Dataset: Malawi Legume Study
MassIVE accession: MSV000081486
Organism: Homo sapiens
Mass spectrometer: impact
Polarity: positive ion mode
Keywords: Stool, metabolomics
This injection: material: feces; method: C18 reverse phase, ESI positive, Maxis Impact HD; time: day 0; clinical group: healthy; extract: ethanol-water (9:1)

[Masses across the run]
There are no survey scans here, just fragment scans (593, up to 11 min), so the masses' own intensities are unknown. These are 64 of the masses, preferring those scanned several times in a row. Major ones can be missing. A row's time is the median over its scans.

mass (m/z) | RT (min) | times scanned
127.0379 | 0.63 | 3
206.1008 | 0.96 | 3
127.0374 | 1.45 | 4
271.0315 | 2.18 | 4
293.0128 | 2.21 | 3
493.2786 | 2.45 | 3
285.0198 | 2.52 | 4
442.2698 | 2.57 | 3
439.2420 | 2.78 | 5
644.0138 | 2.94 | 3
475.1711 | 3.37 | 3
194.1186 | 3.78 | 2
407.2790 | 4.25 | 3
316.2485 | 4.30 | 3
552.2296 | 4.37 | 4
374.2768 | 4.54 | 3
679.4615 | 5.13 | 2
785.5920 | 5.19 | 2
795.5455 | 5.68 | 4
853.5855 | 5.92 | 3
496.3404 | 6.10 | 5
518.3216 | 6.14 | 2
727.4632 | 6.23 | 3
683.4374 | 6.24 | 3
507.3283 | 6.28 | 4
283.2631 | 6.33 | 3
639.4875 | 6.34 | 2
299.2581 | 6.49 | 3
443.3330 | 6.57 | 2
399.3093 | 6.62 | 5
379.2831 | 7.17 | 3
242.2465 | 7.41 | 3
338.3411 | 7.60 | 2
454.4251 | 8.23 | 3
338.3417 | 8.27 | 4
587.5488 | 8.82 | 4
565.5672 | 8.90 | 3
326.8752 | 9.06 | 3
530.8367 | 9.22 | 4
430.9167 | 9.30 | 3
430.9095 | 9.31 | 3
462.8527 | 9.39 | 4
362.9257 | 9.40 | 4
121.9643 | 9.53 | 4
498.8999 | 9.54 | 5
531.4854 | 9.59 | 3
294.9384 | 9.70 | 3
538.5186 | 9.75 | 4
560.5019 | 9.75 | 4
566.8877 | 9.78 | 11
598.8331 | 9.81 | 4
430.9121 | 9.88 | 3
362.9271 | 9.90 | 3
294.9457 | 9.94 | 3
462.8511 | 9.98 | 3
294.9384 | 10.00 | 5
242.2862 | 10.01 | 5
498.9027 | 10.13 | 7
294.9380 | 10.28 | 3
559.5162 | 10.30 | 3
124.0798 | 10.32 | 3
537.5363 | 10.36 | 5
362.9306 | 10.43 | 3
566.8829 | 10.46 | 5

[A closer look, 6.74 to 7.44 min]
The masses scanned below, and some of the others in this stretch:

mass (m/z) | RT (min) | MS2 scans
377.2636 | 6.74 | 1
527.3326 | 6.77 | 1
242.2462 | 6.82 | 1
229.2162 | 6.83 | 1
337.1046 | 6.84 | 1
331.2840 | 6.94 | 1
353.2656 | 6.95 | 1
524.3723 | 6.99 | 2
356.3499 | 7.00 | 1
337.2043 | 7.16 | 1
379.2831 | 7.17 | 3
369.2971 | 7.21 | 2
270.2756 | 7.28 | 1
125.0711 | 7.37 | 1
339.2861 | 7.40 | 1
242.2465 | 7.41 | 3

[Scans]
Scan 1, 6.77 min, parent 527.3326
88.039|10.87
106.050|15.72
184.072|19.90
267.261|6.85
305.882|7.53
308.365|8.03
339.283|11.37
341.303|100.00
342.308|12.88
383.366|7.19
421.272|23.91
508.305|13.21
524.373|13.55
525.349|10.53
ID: Small ions: 106.050 C3H8NO3+, 88.039 C3H6NO2+. Formula: undetermined. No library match.

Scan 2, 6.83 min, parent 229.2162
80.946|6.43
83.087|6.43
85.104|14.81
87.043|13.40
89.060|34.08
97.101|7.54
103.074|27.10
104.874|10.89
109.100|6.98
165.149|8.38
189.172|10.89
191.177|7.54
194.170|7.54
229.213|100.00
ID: Small ions: 97.101 C7H13+, 89.060 C4H9O2+. Formula: undetermined. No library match.

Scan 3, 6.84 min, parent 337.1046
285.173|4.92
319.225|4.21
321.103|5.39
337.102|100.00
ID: Best ion formula, uncertain: C18H18NaO5+. This ion alone may not settle the call.

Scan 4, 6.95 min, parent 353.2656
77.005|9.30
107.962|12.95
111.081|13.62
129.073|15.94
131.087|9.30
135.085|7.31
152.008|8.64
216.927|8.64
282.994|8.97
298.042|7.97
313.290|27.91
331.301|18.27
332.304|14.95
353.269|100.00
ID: The ion is C19H38NaO4+. This ion alone may not settle the call.

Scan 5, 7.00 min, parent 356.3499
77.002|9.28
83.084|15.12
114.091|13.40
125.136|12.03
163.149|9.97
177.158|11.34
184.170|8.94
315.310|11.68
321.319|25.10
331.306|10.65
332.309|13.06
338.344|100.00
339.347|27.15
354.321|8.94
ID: Ion C22H46NO2+, likely [M+H]+ of C22H45NO2; structure open. A better scan would help confirm this. Estimated probability 0.77.
Annotated peaks:
83.084 = C6H11+
114.091 = C6H12NO+
163.149 = C12H19+
184.170 = C11H22NO+
338.344 = C22H44NO+ loss of H2O

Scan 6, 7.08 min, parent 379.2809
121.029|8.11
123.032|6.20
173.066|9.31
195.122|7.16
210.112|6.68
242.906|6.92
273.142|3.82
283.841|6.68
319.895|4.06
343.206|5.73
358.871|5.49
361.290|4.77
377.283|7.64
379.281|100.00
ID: The ion is C21H40NaO4+. This ion alone may not settle the call.

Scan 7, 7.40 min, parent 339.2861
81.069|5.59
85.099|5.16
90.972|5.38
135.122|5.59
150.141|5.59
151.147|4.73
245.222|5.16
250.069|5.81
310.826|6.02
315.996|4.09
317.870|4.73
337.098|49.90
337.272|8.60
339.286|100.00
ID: The ion is C19H40NaO3+. This ion alone may not settle the call.

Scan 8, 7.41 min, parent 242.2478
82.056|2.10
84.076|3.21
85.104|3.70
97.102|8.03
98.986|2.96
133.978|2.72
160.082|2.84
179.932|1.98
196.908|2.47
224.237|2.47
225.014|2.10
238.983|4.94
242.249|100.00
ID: Ion C15H32NO+, likely [M+H]+ of C15H31NO; structure open.

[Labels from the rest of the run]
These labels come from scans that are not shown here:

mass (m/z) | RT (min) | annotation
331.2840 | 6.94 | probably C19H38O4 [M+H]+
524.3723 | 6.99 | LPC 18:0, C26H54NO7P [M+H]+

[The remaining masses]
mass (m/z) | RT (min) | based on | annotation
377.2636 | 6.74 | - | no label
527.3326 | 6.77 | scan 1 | no label
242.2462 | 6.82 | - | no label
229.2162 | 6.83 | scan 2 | no label
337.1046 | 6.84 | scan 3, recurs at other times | tentatively C18H18NaO5+ (perhaps background, or a peak's tail)
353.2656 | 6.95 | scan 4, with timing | probably [M+Na]+ of the molecule that gives 331.2840 (C19H38O4)
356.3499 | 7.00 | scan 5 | probably C22H45NO2 [M+H]+
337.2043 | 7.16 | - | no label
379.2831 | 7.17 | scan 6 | probably C21H40NaO4+
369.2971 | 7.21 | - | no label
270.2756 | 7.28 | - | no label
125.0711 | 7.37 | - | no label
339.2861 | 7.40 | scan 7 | probably C19H40NaO3+
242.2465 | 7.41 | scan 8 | probably C15H31NO [M+H]+

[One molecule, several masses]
- At 6.94 min, 2 masses probably come from one molecule, C19H38O4: 331.2840 [M+H]+ and 353.2656 [M+Na]+.